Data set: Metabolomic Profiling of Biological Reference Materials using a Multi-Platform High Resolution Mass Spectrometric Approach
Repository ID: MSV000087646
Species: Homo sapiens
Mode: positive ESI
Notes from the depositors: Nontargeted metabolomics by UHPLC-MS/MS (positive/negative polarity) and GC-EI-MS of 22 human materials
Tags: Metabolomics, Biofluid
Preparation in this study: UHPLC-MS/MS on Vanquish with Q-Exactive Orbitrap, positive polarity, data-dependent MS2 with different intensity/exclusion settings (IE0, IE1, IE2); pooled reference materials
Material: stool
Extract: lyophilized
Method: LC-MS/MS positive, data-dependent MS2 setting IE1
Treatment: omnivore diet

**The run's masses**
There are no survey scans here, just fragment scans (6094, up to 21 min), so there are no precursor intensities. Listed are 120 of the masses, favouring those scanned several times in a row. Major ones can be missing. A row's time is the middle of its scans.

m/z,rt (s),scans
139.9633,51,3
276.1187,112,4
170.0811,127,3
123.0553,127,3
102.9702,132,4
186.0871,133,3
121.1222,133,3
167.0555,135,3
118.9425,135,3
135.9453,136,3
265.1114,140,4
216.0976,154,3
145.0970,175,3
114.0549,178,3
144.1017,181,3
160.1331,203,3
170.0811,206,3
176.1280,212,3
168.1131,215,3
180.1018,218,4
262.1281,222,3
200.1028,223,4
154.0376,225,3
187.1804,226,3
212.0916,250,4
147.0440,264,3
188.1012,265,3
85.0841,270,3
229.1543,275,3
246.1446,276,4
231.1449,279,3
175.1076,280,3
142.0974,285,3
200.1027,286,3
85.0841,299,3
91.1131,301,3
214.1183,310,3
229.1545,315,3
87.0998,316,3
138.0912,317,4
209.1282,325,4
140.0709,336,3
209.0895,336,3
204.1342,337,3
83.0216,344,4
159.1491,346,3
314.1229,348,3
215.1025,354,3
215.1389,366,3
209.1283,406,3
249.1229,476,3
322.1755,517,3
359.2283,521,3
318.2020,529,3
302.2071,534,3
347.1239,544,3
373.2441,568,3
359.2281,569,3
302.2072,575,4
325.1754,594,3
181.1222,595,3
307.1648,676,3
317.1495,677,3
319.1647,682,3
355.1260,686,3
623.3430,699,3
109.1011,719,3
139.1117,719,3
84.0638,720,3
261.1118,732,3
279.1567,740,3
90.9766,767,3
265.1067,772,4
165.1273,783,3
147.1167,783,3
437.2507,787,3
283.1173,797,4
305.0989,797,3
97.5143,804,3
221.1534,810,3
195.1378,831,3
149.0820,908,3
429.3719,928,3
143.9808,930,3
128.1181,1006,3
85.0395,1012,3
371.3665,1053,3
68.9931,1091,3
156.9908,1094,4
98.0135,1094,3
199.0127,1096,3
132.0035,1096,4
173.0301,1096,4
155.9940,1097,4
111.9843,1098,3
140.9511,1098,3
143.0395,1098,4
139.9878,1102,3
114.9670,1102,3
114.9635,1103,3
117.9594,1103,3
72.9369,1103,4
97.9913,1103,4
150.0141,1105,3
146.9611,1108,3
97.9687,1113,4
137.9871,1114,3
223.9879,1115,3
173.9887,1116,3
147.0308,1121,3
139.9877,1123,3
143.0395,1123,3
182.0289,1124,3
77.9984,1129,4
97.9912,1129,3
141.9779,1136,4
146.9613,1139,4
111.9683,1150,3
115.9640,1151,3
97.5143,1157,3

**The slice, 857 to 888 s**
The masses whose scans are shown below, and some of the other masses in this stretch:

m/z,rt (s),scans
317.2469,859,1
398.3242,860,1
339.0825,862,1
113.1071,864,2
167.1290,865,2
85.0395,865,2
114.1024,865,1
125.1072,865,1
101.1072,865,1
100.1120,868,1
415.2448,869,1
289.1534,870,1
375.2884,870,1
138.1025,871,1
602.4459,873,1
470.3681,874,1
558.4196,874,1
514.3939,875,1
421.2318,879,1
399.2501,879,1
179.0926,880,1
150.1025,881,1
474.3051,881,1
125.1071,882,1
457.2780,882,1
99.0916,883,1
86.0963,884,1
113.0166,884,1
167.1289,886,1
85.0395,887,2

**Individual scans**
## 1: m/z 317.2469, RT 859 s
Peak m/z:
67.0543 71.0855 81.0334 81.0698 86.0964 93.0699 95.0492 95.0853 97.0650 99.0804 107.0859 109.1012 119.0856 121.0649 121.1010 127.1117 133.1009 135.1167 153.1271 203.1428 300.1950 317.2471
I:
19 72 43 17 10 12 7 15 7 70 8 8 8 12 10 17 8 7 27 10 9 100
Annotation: Formula only (level 4): ion C21H33O2+; adduct uncertain.
Peaks:
67.0543: C5H7+
71.0855: C5H11+
81.0334: C5H5O+
81.0698: C6H9+
93.0699: C7H9+
95.0492: C6H7O+
95.0853: C7H11+
97.0650: C6H9O+
99.0804: C6H11O+
107.0859: C8H11+
109.1012: C8H13+
119.0856: C9H11+
121.0649: C8H9O+
121.1010: C9H13+
127.1117: C8H15O+
133.1009: C10H13+
135.1167: C10H15+
153.1271: C10H17O+
203.1428: C14H19O+
317.2471: C21H33O2+ (precursor)

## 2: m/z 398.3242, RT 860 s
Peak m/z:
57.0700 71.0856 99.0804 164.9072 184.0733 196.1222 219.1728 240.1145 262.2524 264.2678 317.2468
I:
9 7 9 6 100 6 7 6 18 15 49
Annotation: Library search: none. No formula scored well. By mass alone: 99.0804 C6H11O+, 71.0856 C5H11+, 57.0700 C4H9+.

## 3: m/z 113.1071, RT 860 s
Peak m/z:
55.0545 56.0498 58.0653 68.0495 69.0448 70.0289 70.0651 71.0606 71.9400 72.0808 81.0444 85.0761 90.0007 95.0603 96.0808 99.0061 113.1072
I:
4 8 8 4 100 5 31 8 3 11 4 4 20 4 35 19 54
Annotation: Likely formula C6H12N2 ([M+H]+, ion C6H13N2+). Estimated probability 0.86.
Peaks:
55.0545: C4H7+
56.0498: C3H6N+
58.0653: C3H8N+
68.0495: C4H6N+
69.0448: C3H5N2+
70.0651: C4H8N+
71.0606: C3H7N2+
72.0808: C4H10N+
85.0761: C4H9N2+
96.0808: C6H10N+
113.1072: C6H13N2+ (precursor)

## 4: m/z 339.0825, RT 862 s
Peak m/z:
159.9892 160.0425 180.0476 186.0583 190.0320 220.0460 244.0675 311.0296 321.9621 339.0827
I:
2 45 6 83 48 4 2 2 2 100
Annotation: [M+H]+ of C15H18N2O3S2; best candidate, uncertain: Pyochelin Methyl Ester, COC(=O)C1CSC(C2CSC(c3ccccc3O)=N2)N1C. Estimated probability 0.53. Class: Carboxylic acids and derivatives.
Possible structures for C15H18N2O3S2 [M+H]+ (probability):
Pyochelin Methyl Ester, COC(=O)C1CSC(C2CSC(c3ccccc3O)=N2)N1C (0.53)
Thiazostatin B, CN1C(C2CSC(c3ccccc3O)=N2)SCC1(C)C(=O)O (0.22)
none of these (0.25)
Peaks:
160.0425: C6H10NO2S+
180.0476: C9H10NOS+
186.0583: C8H12NO2S+
190.0320: C10H8NOS+
220.0460: C8H14NO2S2+
339.0827: C15H19N2O3S2+ (precursor)

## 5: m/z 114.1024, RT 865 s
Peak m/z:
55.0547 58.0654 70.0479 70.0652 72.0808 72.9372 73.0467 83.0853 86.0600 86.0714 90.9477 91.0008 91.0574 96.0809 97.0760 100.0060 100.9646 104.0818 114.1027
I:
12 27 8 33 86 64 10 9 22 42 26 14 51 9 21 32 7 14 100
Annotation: Likely formula C5H11N3 ([M+H]+, ion C5H12N3+).

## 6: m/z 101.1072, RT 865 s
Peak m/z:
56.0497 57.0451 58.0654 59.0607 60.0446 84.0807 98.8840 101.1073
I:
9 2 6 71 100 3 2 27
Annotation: Likely formula C5H12N2 ([M+H]+, ion C5H13N2+). Some main peaks are unassigned, so the spectrum may be mixed.

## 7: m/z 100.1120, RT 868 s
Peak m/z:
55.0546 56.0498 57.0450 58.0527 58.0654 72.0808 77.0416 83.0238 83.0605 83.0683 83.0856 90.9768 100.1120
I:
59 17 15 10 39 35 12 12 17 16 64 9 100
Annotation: Likely formula C6H13N ([M+H]+, ion C6H14N+). Estimated probability 0.95.
Possible structures for C6H13N [M+H]+ (probability):
Cyclohexylamine, NC1CCCCC1 (0.37)
none of these (0.63)
Peaks:
55.0546: C4H7+
56.0498: C3H6N+
58.0654: C3H8N+
72.0808: C4H10N+
83.0856: C6H11+
100.1120: C6H14N+ (precursor)

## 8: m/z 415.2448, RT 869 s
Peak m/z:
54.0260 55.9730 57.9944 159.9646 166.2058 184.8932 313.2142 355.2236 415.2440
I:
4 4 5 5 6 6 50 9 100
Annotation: Best ion formula, uncertain: C23H36NaO5+. Estimated probability 0.78.
Possible structures for C23H36O5 [M+Na]+ (probability):
CC(=O)OC1(OC(C)=O)CCC2(C)C(C1)C(O)CC1C3CCCC3(C)CCC12 (0.06)
COC(=O)CC1(C)CCC2(O1)C(C)=CC(OC(C)=O)C1C(C)(C)CCCC12C (in silico) (0.05)
none of these (0.89)
Peaks:
313.2142: C19H30NaO2+
355.2236: C21H32NaO3+
415.2440: C23H36NaO5+ (precursor)

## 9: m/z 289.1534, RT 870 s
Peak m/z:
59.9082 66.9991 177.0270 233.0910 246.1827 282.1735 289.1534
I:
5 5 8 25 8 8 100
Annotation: Likely Triisobutyl phosphate, CC(C)COP(=O)(OCC(C)C)OCC(C)C (C12H27O4P, [M+Na]+).

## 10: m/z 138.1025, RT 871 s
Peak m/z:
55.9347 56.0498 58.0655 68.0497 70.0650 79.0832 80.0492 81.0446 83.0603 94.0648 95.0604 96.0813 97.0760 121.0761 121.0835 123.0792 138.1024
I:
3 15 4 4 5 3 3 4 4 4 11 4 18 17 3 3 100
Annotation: Composition C7H12N3+; not identified further. Estimated probability 1.00.
Peaks:
56.0498: C3H6N+
58.0655: C3H8N+
68.0497: C4H6N+
70.0650: C4H8N+
80.0492: C5H6N+
81.0446: C4H5N2+
83.0603: C4H7N2+
94.0648: C6H8N+
95.0604: C5H7N2+
96.0813: C6H10N+
97.0760: C5H9N2+
121.0761: C7H9N2+
138.1024: C7H12N3+ (precursor)

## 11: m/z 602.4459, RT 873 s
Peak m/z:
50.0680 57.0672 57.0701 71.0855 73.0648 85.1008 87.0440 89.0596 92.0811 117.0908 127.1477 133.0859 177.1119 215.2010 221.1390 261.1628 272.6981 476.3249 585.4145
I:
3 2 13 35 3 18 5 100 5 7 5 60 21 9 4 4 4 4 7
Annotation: [M+NH4]+ of C29H60O11; best candidate, uncertain: CCCCCCCCCOCCOCCOCCOCCOCCOCCOCCOCCOCCOCCO. Estimated probability 0.59.
Possible structures for C29H60O11 [M+NH4]+ (probability):
CCCCCCCCCOCCOCCOCCOCCOCCOCCOCCOCCOCCOCCO (0.59)
none of these (0.41)
Peaks:
57.0701: C4H9+
71.0855: C5H11+
85.1008: C6H13+
87.0440: C4H7O2+
89.0596: C4H9O2+
117.0908: C6H13O2+
127.1477: C9H19+
133.0859: C6H13O3+
177.1119: C8H17O4+
215.2010: C13H27O2+

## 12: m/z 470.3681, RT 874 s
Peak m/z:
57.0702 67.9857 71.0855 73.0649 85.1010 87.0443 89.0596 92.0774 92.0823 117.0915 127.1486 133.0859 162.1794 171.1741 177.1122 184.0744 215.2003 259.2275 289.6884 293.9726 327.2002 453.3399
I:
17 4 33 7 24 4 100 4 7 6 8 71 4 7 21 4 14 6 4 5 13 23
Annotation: [M+NH4]+ of C23H48O8; best candidate, uncertain: CCCCCCCCCOCCOCCOCCOCCOCCOCCOCCO. Estimated probability 0.60.
Possible structures for C23H48O8 [M+NH4]+ (probability):
CCCCCCCCCOCCOCCOCCOCCOCCOCCOCCO (0.60)
none of these (0.40)
Peaks:
57.0702: C4H9+
71.0855: C5H11+
73.0649: C4H9O+
85.1010: C6H13+
87.0443: C4H7O2+
89.0596: C4H9O2+
117.0915: C6H13O2+
127.1486: C9H19+
133.0859: C6H13O3+
171.1741: C11H23O+
177.1122: C8H17O4+
215.2003: C13H27O2+
327.2002: C14H31O8+

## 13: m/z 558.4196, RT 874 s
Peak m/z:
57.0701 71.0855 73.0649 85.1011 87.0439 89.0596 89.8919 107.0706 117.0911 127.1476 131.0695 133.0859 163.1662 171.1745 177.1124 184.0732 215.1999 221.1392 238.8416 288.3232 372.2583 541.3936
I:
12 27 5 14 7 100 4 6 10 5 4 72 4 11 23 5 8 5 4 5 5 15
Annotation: [M+NH4]+ of C27H56O10; best candidate, uncertain: CCCCCCCCCOCCOCCOCCOCCOCCOCCOCCOCCOCCO. Estimated probability 0.52.
Possible structures for C27H56O10 [M+NH4]+ (probability):
CCCCCCCCCOCCOCCOCCOCCOCCOCCOCCOCCOCCO (0.52)
none of these (0.48)
Peaks:
57.0701: C4H9+
71.0855: C5H11+
73.0649: C4H9O+
85.1011: C6H13+
87.0439: C4H7O2+
89.0596: C4H9O2+
107.0706: C4H11O3+
117.0911: C6H13O2+
127.1476: C9H19+
131.0695: C6H11O3+
133.0859: C6H13O3+
171.1745: C11H23O+
177.1124: C8H17O4+
215.1999: C13H27O2+
221.1392: C10H21O5+
541.3936: C27H57O10+

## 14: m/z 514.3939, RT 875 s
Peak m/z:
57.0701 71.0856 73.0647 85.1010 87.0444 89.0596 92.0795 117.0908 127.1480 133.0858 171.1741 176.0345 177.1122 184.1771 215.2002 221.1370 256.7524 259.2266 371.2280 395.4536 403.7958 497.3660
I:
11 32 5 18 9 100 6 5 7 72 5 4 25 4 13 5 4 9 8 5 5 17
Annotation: Likely formula C25H52O9 ([M+NH4]+, ion C25H56NO9+). Estimated probability 0.93. Class: Organooxygen compounds.
Possible structures for C25H52O9 [M+NH4]+ (probability):
CCCCCCCCCOCCOCCOCCOCCOCCOCCOCCOCCO (0.46)
CC(C)CCCCCCOCCOCCOCCOCCOCCOCCOCCOCCO (in silico) (0.03)
none of these (0.51)
Peaks:
57.0701: C4H9+
71.0856: C5H11+
73.0647: C4H9O+
85.1010: C6H13+
87.0444: C4H7O2+
89.0596: C4H9O2+
117.0908: C6H13O2+
127.1480: C9H19+
133.0858: C6H13O3+
171.1741: C11H23O+
177.1122: C8H17O4+
215.2002: C13H27O2+
259.2266: C15H31O3+
371.2280: C16H35O9+

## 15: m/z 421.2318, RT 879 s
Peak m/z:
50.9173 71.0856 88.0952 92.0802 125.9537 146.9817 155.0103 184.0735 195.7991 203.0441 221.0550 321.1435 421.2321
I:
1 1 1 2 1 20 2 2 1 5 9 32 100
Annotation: Likely formula C18H39O7P ([M+Na]+, ion C18H39NaO7P+). Estimated probability 0.99.
Possible structures for C18H39O7P [M+Na]+ (probability):
Tri(butoxyethyl)phosphate, CCCCOCCOP(=O)(OCCOCCCC)OCCOCCCC (0.17)
none of these (0.83)
Peaks:
71.0856: C5H11+
146.9817: C2H5NaO4P+
203.0441: C6H13NaO4P+
221.0550: C6H15NaO5P+
321.1435: C12H27NaO6P+
421.2321: C18H39NaO7P+ (precursor)

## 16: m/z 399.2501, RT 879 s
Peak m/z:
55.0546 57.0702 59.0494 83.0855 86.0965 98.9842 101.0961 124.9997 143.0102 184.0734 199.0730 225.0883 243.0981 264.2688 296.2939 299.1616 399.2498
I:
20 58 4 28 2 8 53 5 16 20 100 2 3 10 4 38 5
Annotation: Elutes with scan 15, and together they fit one molecule, C18H39O7P, as [M+Na]+ there and [M+H]+ here. Best structure, with high confidence: Tri(butoxyethyl)phosphate, CCCCOCCOP(=O)(OCCOCCCC)OCCOCCCC (C18H39O7P, [M+H]+). Estimated probability 0.96.
Possible structures for C18H39O7P [M+H]+ (probability):
Tri(butoxyethyl)phosphate, CCCCOCCOP(=O)(OCCOCCCC)OCCOCCCC (0.96)
none of these (0.04)
Peaks:
55.0546: C4H7+
57.0702: C4H9+
59.0494: C3H7O+
83.0855: C6H11+
98.9842: H4O4P+
101.0961: C6H13O+
124.9997: C2H6O4P+
143.0102: C2H8O5P+
199.0730: C6H16O5P+
299.1616: C12H28O6P+
399.2498: C18H40O7P+ (precursor)

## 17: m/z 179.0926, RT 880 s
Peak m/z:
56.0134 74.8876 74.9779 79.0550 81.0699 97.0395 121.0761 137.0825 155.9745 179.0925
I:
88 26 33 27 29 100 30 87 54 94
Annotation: Likely formula C8H10N4O ([M+H]+, ion C8H11N4O+). Estimated probability 0.79.
Peaks:
56.0134: C2H2NO+
79.0550: C6H7+
81.0699: C6H9+
97.0395: C4H5N2O+
121.0761: C7H9N2+
137.0825: C6H9N4+
179.0925: C8H11N4O+ (precursor)

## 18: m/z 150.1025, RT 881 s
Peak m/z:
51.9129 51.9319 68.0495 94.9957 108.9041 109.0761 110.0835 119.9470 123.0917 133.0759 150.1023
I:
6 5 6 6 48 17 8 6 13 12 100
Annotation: Composition C8H12N3+; not identified further.

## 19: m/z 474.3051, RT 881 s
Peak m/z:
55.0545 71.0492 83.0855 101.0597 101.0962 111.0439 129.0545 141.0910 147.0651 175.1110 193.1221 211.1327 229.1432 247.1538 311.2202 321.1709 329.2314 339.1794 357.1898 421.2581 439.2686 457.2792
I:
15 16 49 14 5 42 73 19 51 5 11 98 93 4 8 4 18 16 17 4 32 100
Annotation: Composition C24H44NO8+; not identified further. Estimated probability 0.97.
Peaks:
55.0545: C4H7+
71.0492: C4H7O+
83.0855: C6H11+
101.0597: C5H9O2+
101.0962: C6H13O+
111.0439: C6H7O2+
129.0545: C6H9O3+
141.0910: C8H13O2+
147.0651: C6H11O4+
175.1110: C12H15O+
193.1221: C12H17O2+
211.1327: C12H19O3+
229.1432: C12H21O4+
247.1538: C12H23O5+
329.2314: C18H33O5+
357.1898: C18H29O7+
421.2581: C24H37O6+
439.2686: C24H39O7+
457.2792: C24H41O8+

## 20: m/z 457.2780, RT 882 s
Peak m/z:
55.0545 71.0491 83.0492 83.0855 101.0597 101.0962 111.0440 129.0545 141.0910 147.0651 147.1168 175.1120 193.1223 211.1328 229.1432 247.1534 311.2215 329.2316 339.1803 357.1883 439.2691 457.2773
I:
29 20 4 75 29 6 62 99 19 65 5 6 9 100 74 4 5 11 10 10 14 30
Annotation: Best ion formula, uncertain: C24H41O8+. Estimated probability 0.82.
Peaks:
55.0545: C4H7+
71.0491: C4H7O+
83.0855: C6H11+
101.0597: C5H9O2+
101.0962: C6H13O+
111.0440: C6H7O2+
129.0545: C6H9O3+
141.0910: C8H13O2+
147.0651: C6H11O4+
147.1168: C11H15+
175.1120: C12H15O+
193.1223: C12H17O2+
211.1328: C12H19O3+
229.1432: C12H21O4+
311.2215: C18H31O4+
329.2316: C18H33O5+
339.1803: C18H27O6+
439.2691: C24H39O7+
457.2773: C24H41O8+ (precursor)

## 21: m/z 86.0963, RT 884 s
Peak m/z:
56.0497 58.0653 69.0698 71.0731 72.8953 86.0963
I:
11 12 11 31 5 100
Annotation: Composition C5H12N+; not identified further. Estimated probability 1.00.
Peaks:
56.0497: C3H6N+
58.0653: C3H8N+
69.0698: C5H9+
86.0963: C5H12N+ (precursor)

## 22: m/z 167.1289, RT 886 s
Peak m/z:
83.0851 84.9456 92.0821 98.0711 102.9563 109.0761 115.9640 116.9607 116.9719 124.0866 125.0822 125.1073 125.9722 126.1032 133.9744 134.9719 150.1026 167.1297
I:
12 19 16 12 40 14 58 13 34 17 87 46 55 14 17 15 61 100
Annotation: Composition C8H15N4+; not identified further.

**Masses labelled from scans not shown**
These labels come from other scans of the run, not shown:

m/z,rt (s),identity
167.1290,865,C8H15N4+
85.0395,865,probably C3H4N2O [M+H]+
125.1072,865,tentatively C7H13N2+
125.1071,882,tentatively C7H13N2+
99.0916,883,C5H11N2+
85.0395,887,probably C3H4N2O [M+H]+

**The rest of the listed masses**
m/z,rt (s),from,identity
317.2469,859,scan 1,C21H33O2+
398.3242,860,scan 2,not assigned
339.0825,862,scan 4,"tentatively Pyochelin Methyl Ester, C15H18N2O3S2 [M+H]+"
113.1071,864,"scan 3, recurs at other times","probably C6H12N2 [M+H]+ (perhaps background, or a peak's tail)"
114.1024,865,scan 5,probably C5H11N3 [M+H]+
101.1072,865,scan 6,probably C5H12N2 [M+H]+ (the spectrum may be mixed)
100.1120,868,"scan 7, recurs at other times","probably C6H13N [M+H]+ (perhaps background, or a peak's tail)"
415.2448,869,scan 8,tentatively C23H36NaO5+
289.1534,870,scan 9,"likely Triisobutyl phosphate, C12H27O4P [M+Na]+, usually a lab contaminant"
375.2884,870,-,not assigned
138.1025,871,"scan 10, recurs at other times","C7H12N3+ (perhaps background, or a peak's tail)"
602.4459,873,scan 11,"tentatively CCCCCCCCCOCCOCCOCCOCCOCCOCCOCCOCCOCCOCCO, C29H60O11 [M+NH4]+, usually a lab contaminant"
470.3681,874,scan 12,"tentatively CCCCCCCCCOCCOCCOCCOCCOCCOCCOCCO, C23H48O8 [M+NH4]+, usually a lab contaminant"
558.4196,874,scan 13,"tentatively CCCCCCCCCOCCOCCOCCOCCOCCOCCOCCOCCOCCO, C27H56O10 [M+NH4]+, usually a lab contaminant"
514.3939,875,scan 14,probably C25H52O9 [M+NH4]+
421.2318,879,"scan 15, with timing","probably [M+Na]+ of the molecule that gives 399.2501 (Tri(butoxyethyl)phosphate), usually a lab contaminant"
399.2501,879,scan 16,"Tri(butoxyethyl)phosphate, C18H39O7P [M+H]+, usually a lab contaminant"
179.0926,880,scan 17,probably C8H10N4O [M+H]+
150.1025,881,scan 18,probably C8H12N3+
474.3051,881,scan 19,C24H44NO8+
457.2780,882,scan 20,tentatively C24H41O8+
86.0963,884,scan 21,C5H12N+
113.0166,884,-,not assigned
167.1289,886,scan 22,probably C8H15N4+

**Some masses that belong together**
- At 879 s, 2 masses probably come from one molecule, Tri(butoxyethyl)phosphate (C18H39O7P), usually a lab contaminant: 399.2501 [M+H]+ and 421.2318 [M+Na]+.